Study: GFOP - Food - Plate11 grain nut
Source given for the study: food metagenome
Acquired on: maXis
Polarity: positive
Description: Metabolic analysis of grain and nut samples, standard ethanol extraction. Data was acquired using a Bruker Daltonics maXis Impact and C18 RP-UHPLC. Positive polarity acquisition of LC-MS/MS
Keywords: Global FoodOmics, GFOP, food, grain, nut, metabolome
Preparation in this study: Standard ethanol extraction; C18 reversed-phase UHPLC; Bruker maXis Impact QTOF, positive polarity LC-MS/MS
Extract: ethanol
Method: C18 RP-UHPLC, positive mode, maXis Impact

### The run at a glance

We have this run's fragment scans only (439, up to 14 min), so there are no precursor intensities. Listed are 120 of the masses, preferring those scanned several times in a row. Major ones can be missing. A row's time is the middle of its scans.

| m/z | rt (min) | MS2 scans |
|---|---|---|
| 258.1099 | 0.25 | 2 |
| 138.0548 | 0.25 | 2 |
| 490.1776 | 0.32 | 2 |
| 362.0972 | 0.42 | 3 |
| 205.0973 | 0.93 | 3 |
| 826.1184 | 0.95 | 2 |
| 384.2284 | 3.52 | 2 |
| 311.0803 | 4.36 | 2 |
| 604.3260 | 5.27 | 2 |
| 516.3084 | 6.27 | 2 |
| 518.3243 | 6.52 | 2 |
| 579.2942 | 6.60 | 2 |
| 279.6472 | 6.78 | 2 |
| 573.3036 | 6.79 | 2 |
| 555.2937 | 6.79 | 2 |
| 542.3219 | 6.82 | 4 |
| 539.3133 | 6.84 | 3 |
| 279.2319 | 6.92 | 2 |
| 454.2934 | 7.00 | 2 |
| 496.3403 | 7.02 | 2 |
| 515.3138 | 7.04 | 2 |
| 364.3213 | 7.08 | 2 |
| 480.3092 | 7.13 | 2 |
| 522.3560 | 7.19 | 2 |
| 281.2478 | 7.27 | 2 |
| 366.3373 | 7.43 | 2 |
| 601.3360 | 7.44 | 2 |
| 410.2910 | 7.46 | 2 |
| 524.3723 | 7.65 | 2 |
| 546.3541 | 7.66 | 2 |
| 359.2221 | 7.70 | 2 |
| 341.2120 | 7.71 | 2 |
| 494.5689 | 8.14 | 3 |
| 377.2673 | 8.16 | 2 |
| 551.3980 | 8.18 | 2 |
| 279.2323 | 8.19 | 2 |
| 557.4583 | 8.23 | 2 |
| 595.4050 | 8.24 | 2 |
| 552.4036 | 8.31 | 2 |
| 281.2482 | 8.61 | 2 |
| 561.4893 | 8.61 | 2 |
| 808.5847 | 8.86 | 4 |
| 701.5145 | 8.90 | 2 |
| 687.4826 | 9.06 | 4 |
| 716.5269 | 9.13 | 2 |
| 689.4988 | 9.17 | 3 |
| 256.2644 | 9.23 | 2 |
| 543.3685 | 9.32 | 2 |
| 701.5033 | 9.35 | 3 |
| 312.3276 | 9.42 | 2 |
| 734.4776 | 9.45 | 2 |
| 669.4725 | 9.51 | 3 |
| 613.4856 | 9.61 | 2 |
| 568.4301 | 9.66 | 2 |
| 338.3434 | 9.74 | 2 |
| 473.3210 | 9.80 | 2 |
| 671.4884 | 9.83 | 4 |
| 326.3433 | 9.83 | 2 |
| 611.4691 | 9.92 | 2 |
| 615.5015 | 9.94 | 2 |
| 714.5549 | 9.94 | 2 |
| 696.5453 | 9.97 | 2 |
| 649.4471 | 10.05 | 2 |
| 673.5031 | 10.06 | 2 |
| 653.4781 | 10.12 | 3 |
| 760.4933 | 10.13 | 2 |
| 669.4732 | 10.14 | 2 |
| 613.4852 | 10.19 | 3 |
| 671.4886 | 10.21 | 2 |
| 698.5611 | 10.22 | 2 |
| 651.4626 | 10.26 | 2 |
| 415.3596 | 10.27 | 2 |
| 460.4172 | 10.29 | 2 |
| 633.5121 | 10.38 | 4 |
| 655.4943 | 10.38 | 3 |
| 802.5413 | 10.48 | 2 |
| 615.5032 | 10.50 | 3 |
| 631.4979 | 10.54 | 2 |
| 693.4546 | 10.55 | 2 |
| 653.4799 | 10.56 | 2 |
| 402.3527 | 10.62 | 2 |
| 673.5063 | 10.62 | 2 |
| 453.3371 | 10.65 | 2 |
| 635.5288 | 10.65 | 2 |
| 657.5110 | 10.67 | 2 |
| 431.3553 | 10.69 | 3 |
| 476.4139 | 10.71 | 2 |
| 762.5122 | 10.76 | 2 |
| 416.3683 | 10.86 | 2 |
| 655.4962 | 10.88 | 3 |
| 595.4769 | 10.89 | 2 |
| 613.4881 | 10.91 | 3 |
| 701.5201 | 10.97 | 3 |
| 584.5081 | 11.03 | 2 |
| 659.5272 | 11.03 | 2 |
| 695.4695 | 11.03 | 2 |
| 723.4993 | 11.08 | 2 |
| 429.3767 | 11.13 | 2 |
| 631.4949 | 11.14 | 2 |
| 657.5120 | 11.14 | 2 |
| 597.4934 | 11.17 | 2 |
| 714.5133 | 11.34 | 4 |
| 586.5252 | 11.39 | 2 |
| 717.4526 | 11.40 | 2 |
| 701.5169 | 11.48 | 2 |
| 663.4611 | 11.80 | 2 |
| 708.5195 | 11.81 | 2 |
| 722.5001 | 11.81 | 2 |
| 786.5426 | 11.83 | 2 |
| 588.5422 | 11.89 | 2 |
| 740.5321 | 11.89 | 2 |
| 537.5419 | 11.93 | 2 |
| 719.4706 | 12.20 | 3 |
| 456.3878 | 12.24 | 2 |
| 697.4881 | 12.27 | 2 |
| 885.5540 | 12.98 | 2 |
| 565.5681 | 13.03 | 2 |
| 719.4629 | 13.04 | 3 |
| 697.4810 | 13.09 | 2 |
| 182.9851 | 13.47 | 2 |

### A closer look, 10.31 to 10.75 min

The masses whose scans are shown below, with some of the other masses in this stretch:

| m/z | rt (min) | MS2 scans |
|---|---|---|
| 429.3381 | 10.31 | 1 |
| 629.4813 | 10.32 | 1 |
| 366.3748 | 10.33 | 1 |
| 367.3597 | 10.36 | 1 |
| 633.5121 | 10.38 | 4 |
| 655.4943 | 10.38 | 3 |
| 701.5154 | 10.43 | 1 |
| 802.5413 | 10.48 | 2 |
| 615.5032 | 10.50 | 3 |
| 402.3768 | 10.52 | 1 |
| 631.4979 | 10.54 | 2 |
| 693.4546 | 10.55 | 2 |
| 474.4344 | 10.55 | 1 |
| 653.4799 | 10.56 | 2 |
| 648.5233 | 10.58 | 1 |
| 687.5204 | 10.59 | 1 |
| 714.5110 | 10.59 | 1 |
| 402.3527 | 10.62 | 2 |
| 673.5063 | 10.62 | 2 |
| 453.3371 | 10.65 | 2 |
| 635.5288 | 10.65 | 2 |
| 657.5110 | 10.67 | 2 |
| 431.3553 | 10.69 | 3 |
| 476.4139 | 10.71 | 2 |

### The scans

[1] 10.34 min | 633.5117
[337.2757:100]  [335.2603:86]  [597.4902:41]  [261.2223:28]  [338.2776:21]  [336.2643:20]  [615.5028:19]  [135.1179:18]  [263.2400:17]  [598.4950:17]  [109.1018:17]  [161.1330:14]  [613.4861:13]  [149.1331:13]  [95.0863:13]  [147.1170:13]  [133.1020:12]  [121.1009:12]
Tentatively CCCCCC=CCC=CCCCCCCCC(=O)OCC(COO)OC(=O)CCCCCCCC=CCC=CCCCCC or a related isomer (C39H68O6, [M+H]+).
Annotated peaks: 95.0863: C7H11+ | 109.1018: C8H13+ | 121.1009: C9H13+ | 133.1020: C10H13+ | 135.1179: C10H15+ | 147.1170: C11H15+ | 149.1331: C11H17+ | 161.1330: C12H17+ | 261.2223: C18H29O+ | 335.2603: C21H35O3+ | 337.2757: C21H37O3+ | 597.4902: C39H65O4+ (2 H2O lost) | 615.5028: C39H67O5+ (H2O lost)

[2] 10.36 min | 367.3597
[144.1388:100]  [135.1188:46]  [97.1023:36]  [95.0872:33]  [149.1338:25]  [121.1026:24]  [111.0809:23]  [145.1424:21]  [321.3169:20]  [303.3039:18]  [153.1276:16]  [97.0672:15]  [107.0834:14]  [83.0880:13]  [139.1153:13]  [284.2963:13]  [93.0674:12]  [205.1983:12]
Ion formula probably C24H47O2+. A better scan would help confirm this. Some main peaks are unassigned, so the spectrum may be mixed.

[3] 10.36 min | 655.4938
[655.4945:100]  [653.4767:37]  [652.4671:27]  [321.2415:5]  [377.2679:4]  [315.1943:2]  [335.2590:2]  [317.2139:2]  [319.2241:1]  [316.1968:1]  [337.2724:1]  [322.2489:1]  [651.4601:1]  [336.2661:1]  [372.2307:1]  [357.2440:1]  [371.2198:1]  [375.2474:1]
Comes out with scan 1, and the two masses fit one molecule, C39H68O6, as [M+H]+ there and [M+Na]+ here. So this ion is probably C39H68NaO6+.

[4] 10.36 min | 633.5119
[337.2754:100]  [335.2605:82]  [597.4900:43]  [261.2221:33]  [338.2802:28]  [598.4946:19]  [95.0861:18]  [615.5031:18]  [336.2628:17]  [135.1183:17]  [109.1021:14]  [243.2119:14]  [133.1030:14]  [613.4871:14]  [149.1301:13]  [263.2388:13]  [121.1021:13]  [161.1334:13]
Tentatively CCCCCC=CCC=CCCCCCCCC(=O)OCC(COO)OC(=O)CCCCCCCC=CCC=CCCCCC or a related isomer (C39H68O6, [M+H]+). Likely class: Glycerolipids.
Annotated peaks: 95.0861: C7H11+ | 109.1021: C8H13+ | 121.1021: C9H13+ | 161.1334: C12H17+ | 243.2119: C18H27+ | 261.2221: C18H29O+ | 263.2388: C18H31O+ | 335.2605: C21H35O3+ | 337.2754: C21H37O3+ | 597.4900: C39H65O4+ (2 H2O lost) | 615.5031: C39H67O5+ (H2O lost)

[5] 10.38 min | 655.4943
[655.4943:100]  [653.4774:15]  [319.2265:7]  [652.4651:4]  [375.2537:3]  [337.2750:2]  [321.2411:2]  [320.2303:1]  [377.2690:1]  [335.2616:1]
Elutes with scan 1, and together they fit one molecule, C39H68O6, as [M+H]+ there and [M+Na]+ here. The ion is then C39H68NaO6+.

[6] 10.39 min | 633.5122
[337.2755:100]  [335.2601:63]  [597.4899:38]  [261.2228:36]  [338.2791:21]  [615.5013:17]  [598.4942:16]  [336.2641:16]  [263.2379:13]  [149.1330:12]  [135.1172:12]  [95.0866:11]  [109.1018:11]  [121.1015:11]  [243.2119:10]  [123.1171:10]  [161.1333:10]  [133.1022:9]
Tentatively CCCCCC=CCC=CCCCCCCCC(=O)OCC(COO)OC(=O)CCCCCCCC=CCC=CCCCCC or a related isomer (C39H68O6, [M+H]+).
Annotated peaks: 95.0866: C7H11+ | 109.1018: C8H13+ | 121.1015: C9H13+ | 123.1171: C9H15+ | 133.1022: C10H13+ | 135.1172: C10H15+ | 149.1330: C11H17+ | 161.1333: C12H17+ | 243.2119: C18H27+ | 261.2228: C18H29O+ | 263.2379: C18H31O+ | 335.2601: C21H35O3+ | 337.2755: C21H37O3+ | 597.4899: C39H65O4+ (2 H2O lost) | 615.5013: C39H67O5+ (H2O lost)

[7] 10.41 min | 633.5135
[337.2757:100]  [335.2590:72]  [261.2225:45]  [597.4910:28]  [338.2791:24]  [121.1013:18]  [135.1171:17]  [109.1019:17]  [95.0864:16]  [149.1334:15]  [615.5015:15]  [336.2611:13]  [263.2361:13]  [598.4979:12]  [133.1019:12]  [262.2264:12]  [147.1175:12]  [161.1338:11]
Tentatively CCCCCC=CCC=CCCCCCCCC(=O)OCC(COO)OC(=O)CCCCCCCC=CCC=CCCCCC or a related isomer (C39H68O6, [M+H]+). Likely class: Glycerolipids.
Annotated peaks: 95.0864: C7H11+ | 109.1019: C8H13+ | 121.1013: C9H13+ | 133.1019: C10H13+ | 135.1171: C10H15+ | 147.1175: C11H15+ | 149.1334: C11H17+ | 161.1338: C12H17+ | 261.2225: C18H29O+ | 263.2361: C18H31O+ | 335.2590: C21H35O3+ | 337.2757: C21H37O3+ | 597.4910: C39H65O4+ (2 H2O lost) | 598.4979: C39H66O4+• | 615.5015: C39H67O5+ (H2O lost)

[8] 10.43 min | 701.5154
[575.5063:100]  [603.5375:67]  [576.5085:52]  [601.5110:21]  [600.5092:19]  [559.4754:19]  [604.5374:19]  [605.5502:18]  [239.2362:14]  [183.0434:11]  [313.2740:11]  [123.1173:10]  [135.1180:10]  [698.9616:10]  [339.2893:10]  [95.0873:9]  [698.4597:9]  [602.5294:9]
Tentatively CCCCCC=CCC=CCCCCCCCC(=O)OCC(COP(=O)(O)OCC)OC(=O)CCCCCCCCCCCCCCC or a related isomer (C39H73O8P, [M+H]+). Likely class: Glycerophospholipids.
Annotated peaks: 123.1173: C9H15+ | 135.1180: C10H15+ | 183.0434: C12H7O2+ | 239.2362: C16H31O+ | 313.2740: C19H37O3+ | 339.2893: C21H39O3+ | 559.4754: C36H63O4+ | 575.5063: C37H67O4+ | 600.5092: C39H68O4+• | 603.5375: C39H71O4+ (H3PO4 lost) | 605.5502: C39H73O4+ (HO4P lost)

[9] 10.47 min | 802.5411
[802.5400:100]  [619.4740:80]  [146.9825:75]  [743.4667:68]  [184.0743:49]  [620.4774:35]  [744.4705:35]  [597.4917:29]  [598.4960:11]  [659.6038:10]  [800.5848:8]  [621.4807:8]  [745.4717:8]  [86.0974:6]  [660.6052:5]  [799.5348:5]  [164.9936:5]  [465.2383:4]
Likely formula C44H78NO8P ([M+Na]+, ion C44H78NNaO8P+).
Annotated peaks: 86.0974: C5H12N+ | 146.9825: C2H5NaO4P+ | 164.9936: C2H7NaO5P+ | 465.2383: C23H39NaO6P+ | 743.4667: C41H69NaO8P+ (C3H9N lost) | 744.4705: C41H70NaO8P+• | 802.5400: C44H78NNaO8P+ precursor

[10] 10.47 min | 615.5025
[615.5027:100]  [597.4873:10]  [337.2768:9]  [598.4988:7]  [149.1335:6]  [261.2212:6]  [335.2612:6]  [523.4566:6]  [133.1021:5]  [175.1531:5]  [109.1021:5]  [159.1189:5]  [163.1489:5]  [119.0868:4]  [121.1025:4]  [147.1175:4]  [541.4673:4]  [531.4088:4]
Ion formula probably C39H67O5+.
Annotated peaks: 109.1021: C8H13+ | 119.0868: C9H11+ | 121.1025: C9H13+ | 133.1021: C10H13+ | 147.1175: C11H15+ | 149.1335: C11H17+ | 163.1489: C12H19+ | 261.2212: C18H29O+ | 531.4088: C33H55O5+ (C6H12 lost) | 597.4873: C39H65O4+ (H2O lost) | 598.4988: C39H66O4+• | 615.5027: C39H67O5+ precursor

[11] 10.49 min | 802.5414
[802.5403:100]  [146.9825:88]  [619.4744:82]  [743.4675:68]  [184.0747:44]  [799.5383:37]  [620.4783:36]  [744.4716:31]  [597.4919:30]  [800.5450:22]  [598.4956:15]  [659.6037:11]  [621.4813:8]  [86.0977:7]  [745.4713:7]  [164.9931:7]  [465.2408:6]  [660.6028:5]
Likely formula C44H78NO8P ([M+Na]+, ion C44H78NNaO8P+). A better scan would help confirm this.
Annotated peaks: 146.9825: C2H5NaO4P+ | 164.9931: C2H7NaO5P+ | 743.4675: C41H69NaO8P+ (C3H9N lost) | 802.5403: C44H78NNaO8P+ precursor

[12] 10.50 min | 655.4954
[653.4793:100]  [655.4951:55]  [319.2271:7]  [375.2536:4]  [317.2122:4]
Appears at about the same time as scan 1, and the two masses fit one molecule, C39H68O6, as [M+H]+ there and [M+Na]+ here. So this ion is probably C39H68NaO6+.

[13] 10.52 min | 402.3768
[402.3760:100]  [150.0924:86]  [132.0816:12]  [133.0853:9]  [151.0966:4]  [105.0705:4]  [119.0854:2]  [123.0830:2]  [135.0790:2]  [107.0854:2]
Candidate ion formulas, none certain: C24H52NOS+ 0.20. Fragments with one fitting formula: 150.0924 C9H12NO+, 132.0816 C9H10N+.

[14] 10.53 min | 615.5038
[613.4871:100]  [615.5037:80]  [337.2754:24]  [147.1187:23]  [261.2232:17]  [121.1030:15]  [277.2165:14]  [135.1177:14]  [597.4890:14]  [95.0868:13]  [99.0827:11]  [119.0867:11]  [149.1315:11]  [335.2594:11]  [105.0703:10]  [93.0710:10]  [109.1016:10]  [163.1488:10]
Fragments with one fitting formula: 163.1488 C12H19+, 135.1177 C10H15+, 119.0867 C9H11+, 109.1016 C8H13+, 105.0703 C8H9+, 95.0868 C7H11+, 93.0710 C7H9+.

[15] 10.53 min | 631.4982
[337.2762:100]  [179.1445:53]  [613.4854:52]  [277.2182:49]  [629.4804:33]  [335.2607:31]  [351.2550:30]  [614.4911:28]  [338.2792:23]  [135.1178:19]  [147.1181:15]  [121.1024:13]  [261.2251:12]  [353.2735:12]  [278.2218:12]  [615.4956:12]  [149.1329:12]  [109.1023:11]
Ion formula probably C39H67O6+.
Annotated peaks: 109.1023: C8H13+ | 121.1024: C9H13+ | 135.1178: C10H15+ | 147.1181: C11H15+ | 149.1329: C11H17+ | 179.1445: C12H19O+ | 277.2182: C18H29O2+ | 335.2607: C21H35O3+ | 337.2762: C21H37O3+ | 351.2550: C21H35O4+ | 613.4854: C39H65O5+ (H2O lost) | 614.4911: C39H66O5+•

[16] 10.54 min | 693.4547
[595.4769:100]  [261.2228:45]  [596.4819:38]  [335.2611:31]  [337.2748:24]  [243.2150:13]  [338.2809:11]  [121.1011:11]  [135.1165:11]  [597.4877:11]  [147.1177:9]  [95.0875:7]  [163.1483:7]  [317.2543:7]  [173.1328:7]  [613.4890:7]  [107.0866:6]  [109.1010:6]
Probably PA 36:6, C39H65O8P, as [M+H]+.
Annotated peaks: 107.0866: C8H11+ | 109.1010: C8H13+ | 121.1011: C9H13+ | 135.1165: C10H15+ | 147.1177: C11H15+ | 163.1483: C12H19+ | 173.1328: C13H17+ | 261.2228: C18H29O+ | 335.2611: C21H35O3+ | 337.2748: C21H37O3+ | 595.4769: C39H63O4+ (H3PO4 lost)

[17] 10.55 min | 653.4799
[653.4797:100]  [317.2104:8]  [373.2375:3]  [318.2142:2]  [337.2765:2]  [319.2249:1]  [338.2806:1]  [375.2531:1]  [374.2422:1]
Ion formula probably C39H66NaO6+.
Annotated peaks: 319.2249: C18H32NaO3+ | 337.2765: C21H37O3+ | 653.4797: C39H66NaO6+ precursor

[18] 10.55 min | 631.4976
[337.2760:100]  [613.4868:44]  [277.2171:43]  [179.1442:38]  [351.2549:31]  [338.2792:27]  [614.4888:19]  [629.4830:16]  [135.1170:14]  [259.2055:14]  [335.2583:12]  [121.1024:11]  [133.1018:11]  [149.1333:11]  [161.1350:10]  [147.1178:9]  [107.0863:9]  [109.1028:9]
Ion formula probably C39H67O6+.
Annotated peaks: 107.0863: C8H11+ | 121.1024: C9H13+ | 133.1018: C10H13+ | 135.1170: C10H15+ | 147.1178: C11H15+ | 149.1333: C11H17+ | 179.1442: C12H19O+ | 259.2055: C18H27O+ | 277.2171: C18H29O2+ | 335.2583: C21H35O3+ | 337.2760: C21H37O3+ | 351.2549: C21H35O4+ | 613.4868: C39H65O5+ (H2O lost)

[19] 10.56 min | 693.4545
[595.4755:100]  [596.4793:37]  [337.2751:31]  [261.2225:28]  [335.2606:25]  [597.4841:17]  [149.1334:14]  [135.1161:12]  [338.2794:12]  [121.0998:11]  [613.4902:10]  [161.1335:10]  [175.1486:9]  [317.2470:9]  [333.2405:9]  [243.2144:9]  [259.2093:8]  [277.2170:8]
Probably PA 36:6, C39H65O8P, as [M+H]+.
Annotated peaks: 149.1334: C11H17+ | 161.1335: C12H17+ | 175.1486: C13H19+ | 261.2225: C18H29O+ | 277.2170: C18H29O2+ | 317.2470: C21H33O2+ | 335.2606: C21H35O3+ | 337.2751: C21H37O3+ | 595.4755: C39H63O4+ (H3PO4 lost)

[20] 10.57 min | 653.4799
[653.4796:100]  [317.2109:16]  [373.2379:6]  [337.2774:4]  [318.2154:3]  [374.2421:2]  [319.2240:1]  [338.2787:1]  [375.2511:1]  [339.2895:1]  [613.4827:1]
Ion formula probably C39H66NaO6+.
Annotated peaks: 319.2240: C18H32NaO3+ | 375.2511: C21H36NaO4+ | 653.4796: C39H66NaO6+ precursor

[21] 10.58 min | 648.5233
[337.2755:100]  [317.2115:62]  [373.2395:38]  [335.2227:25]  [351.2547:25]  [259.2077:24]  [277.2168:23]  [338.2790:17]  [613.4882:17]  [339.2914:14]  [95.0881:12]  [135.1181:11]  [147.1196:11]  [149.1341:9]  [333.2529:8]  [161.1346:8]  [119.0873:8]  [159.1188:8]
Likely formula C39H66O6 ([M+NH4]+, ion C39H70NO6+).
Annotated peaks: 135.1181: C10H15+ | 259.2077: C18H27O+ | 277.2168: C18H29O2+ | 317.2115: C20H29O3+ | 335.2227: C20H31O4+ | 337.2755: C21H37O3+ | 339.2914: C21H39O3+ | 351.2547: C21H35O4+ | 613.4882: C39H65O5+ (H2O + NH3 lost)

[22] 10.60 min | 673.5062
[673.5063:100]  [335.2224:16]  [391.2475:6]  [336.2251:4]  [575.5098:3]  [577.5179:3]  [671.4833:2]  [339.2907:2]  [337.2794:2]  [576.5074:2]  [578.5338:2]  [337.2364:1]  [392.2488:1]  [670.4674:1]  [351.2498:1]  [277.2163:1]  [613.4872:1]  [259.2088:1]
Likely formula C39H70O7 ([M+Na]+, ion C39H70NaO7+).
Annotated peaks: 335.2224: C20H31O4+ | 339.2907: C21H39O3+ | 351.2498: C19H36NaO4+ | 613.4872: C39H65O5+ | 673.5063: C39H70NaO7+ precursor

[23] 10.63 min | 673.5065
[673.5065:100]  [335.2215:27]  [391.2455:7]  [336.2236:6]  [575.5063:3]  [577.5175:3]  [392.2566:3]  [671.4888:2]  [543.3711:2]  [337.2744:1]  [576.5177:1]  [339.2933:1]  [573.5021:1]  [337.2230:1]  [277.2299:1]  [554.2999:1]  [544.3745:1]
Likely formula C39H70O7 ([M+Na]+, ion C39H70NaO7+).
Annotated peaks: 337.2230: C16H33O7+ | 337.2744: C21H37O3+ | 391.2455: C21H36NaO5+ | 575.5063: C37H67O4+ (C2H3NaO3 lost) | 673.5065: C39H70NaO7+ precursor

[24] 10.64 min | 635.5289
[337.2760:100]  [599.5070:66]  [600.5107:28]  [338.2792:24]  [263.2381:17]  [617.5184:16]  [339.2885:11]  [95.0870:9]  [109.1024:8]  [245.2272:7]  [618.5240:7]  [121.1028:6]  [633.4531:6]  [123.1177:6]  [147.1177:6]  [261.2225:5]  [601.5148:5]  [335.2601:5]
Ion formula probably C39H71O6+.
Annotated peaks: 109.1024: C8H13+ | 123.1177: C9H15+ | 147.1177: C11H15+ | 245.2272: C18H29+ | 261.2225: C18H29O+ | 263.2381: C18H31O+ | 335.2601: C21H35O3+ | 337.2760: C21H37O3+ | 339.2885: C21H39O3+ | 599.5070: C39H67O4+ (2 H2O lost) | 617.5184: C39H69O5+ (H2O lost)

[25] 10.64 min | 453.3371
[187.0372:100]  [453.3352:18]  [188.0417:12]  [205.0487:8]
Ion formula probably C28H46NaO3+.
Annotated peaks: 187.0372: C9H8NaO3+ | 453.3352: C28H46NaO3+ precursor
Candidates for C28H46O3 [M+Na]+, with the chance of each: Cc1c(O)cc2c(c1C=O)OC(C)(CCCC(C)CCCC(C)CCCC(C)C)CC2 11% | Cc1cc(O)c(C=O)c2c1OC(C)(CCCC(C)CCCC(C)CCCC(C)C)CC2 10% | CC(=O)c1c(O)ccc2c1OC(C)(CCCC(C)CCCC(C)CCCC(C)C)CC2 6% | CC(=O)c1cc2c(cc1O)OC(C)(CCCC(C)CCCC(C)CCCC(C)C)CC2 4% | not listed 69%

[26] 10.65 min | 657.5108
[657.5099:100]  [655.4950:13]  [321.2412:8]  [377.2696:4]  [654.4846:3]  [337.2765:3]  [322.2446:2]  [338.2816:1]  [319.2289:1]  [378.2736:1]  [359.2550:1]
Ion formula probably C39H70NaO6+. A better scan would help confirm this.

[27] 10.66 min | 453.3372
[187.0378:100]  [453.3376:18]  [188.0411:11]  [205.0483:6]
Ion formula probably C28H46NaO3+.
Annotated peaks: 187.0378: C9H8NaO3+ | 453.3376: C28H46NaO3+ precursor
Candidates for C28H46O3 [M+Na]+, with the chance of each: Cc1c(O)cc2c(c1C=O)OC(C)(CCCC(C)CCCC(C)CCCC(C)C)CC2 11% | Cc1cc(O)c(C=O)c2c1OC(C)(CCCC(C)CCCC(C)CCCC(C)C)CC2 10% | CC(=O)c1c(O)ccc2c1OC(C)(CCCC(C)CCCC(C)CCCC(C)C)CC2 6% | CC(=O)c1cc2c(cc1O)OC(C)(CCCC(C)CCCC(C)CCCC(C)C)CC2 4% | not listed 69%

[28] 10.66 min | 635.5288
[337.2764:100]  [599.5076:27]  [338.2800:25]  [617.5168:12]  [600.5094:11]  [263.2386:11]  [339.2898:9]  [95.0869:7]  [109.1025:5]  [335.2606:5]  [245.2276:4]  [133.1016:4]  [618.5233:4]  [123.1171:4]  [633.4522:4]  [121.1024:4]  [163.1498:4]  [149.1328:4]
Ion formula probably C39H71O6+.
Annotated peaks: 121.1024: C9H13+ | 123.1171: C9H15+ | 133.1016: C10H13+ | 149.1328: C11H17+ | 245.2276: C18H29+ | 263.2386: C18H31O+ | 335.2606: C21H35O3+ | 337.2764: C21H37O3+ | 339.2898: C21H39O3+ | 599.5076: C39H67O4+ (2 H2O lost) | 617.5168: C39H69O5+ (H2O lost)

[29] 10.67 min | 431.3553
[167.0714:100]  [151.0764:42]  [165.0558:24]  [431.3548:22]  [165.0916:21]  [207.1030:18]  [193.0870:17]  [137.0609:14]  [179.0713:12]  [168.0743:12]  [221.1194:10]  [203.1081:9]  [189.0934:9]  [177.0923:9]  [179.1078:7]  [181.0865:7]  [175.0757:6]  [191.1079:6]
Ion formula probably C28H47O3+. A better scan would help confirm this.
Annotated peaks: 137.0609: C8H9O2+ | 151.0764: C9H11O2+ | 165.0558: C9H9O3+ | 165.0916: C10H13O2+ | 167.0714: C9H11O3+ | 175.0757: C11H11O2+ | 177.0923: C11H13O2+ | 179.0713: C10H11O3+ | 179.1078: C11H15O2+ | 181.0865: C10H13O3+ | 191.1079: C12H15O2+ | 193.0870: C11H13O3+ | 203.1081: C13H15O2+ | 207.1030: C12H15O3+ | 431.3548: C28H47O3+ precursor
Candidates for C28H46O3 [M+H]+, with the chance of each: CC1=C(C)C2=C(CCC(C)(CCCC(C)CCCC(C)CCCC(C)C)O2)C(=O)C1=O 6% | CC(=CCC1=C(O)C(C)=C(C)C(=O)C1=O)CCCC(C)CCCC(C)CCCC(C)C 3% | Cc1c(O)cc2c(c1C)OC(C)(CCCC(C)CCCC(C)CCCC(C)C)CC2=O 3% | not listed 88%

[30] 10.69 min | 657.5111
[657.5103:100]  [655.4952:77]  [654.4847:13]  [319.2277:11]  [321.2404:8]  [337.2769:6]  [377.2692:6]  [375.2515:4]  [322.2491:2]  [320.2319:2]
The ion is C39H70NaO6+.

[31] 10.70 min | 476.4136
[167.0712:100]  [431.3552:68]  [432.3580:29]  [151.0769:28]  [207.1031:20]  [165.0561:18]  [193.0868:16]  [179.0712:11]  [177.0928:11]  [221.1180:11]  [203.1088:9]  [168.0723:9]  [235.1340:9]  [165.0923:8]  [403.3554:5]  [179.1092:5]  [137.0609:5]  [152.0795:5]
Candidate ion formulas, none certain: C27H58NO3S+ 0.15. Precursor loses C2H7N to 431.3552. Fragments with one fitting formula: 165.0923 C10H13O2+, 137.0609 C8H9O2+.

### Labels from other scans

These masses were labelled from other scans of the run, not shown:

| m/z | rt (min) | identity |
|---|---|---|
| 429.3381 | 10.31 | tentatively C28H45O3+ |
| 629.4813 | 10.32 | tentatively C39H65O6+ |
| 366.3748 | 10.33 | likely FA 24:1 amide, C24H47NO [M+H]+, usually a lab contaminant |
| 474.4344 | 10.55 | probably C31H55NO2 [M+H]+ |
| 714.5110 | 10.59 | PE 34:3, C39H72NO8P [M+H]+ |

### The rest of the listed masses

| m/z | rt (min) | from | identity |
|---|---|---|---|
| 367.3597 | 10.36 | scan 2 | tentatively C24H47O2+ (the spectrum may be mixed) |
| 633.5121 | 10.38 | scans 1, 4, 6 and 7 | tentatively CCCCCC=CCC=CCCCCCCCC(=O)OCC(COO)OC(=O)CCCCCCCC=CCC=CCCCCC or an isomer, C39H68O6 [M+H]+ |
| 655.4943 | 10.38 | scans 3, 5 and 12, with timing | probably [M+Na]+ of the molecule that gives 633.5121 (C39H68O6) |
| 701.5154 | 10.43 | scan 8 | tentatively CCCCCC=CCC=CCCCCCCCC(=O)OCC(COP(=O)(O)OCC)OC(=O)CCCCCCCCCCCCCCC or an isomer, C39H73O8P [M+H]+ |
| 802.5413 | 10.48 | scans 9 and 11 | probably C44H78NO8P [M+Na]+ |
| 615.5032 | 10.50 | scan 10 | tentatively C39H67O5+ |
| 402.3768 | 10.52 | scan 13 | unknown |
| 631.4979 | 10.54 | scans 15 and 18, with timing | probably [M+H]+ of the molecule that gives 648.5233 (C39H66O6) |
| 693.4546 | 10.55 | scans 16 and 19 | likely PA 36:6, C39H65O8P [M+H]+ |
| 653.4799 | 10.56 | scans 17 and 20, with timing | probably [M+Na]+ of the molecule that gives 648.5233 (C39H66O6) |
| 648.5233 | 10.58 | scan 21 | probably C39H66O6 [M+NH4]+ |
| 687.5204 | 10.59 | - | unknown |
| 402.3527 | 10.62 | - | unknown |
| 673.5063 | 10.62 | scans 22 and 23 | probably C39H70O7 [M+Na]+ |
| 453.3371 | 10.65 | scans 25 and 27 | tentatively C28H46NaO3+ |
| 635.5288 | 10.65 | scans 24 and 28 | tentatively C39H71O6+ |
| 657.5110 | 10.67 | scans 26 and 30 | tentatively C39H70NaO6+ |
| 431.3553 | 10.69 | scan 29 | tentatively C28H47O3+ |
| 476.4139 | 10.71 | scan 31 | unknown |

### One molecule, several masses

- At 10.38 min, 2 masses probably come from one molecule, tentatively CCCCCC=CCC=CCCCCCCCC(=O)OCC(COO)OC(=O)CCCCCCCC=CCC=CCCCCC or an isomer (C39H68O6): 633.5121 [M+H]+ and 655.4943 [M+Na]+.
- At 10.58 min, 3 masses probably come from one molecule, C39H66O6: 648.5233 [M+NH4]+, 631.4979 [M+H]+ and 653.4799 [M+Na]+.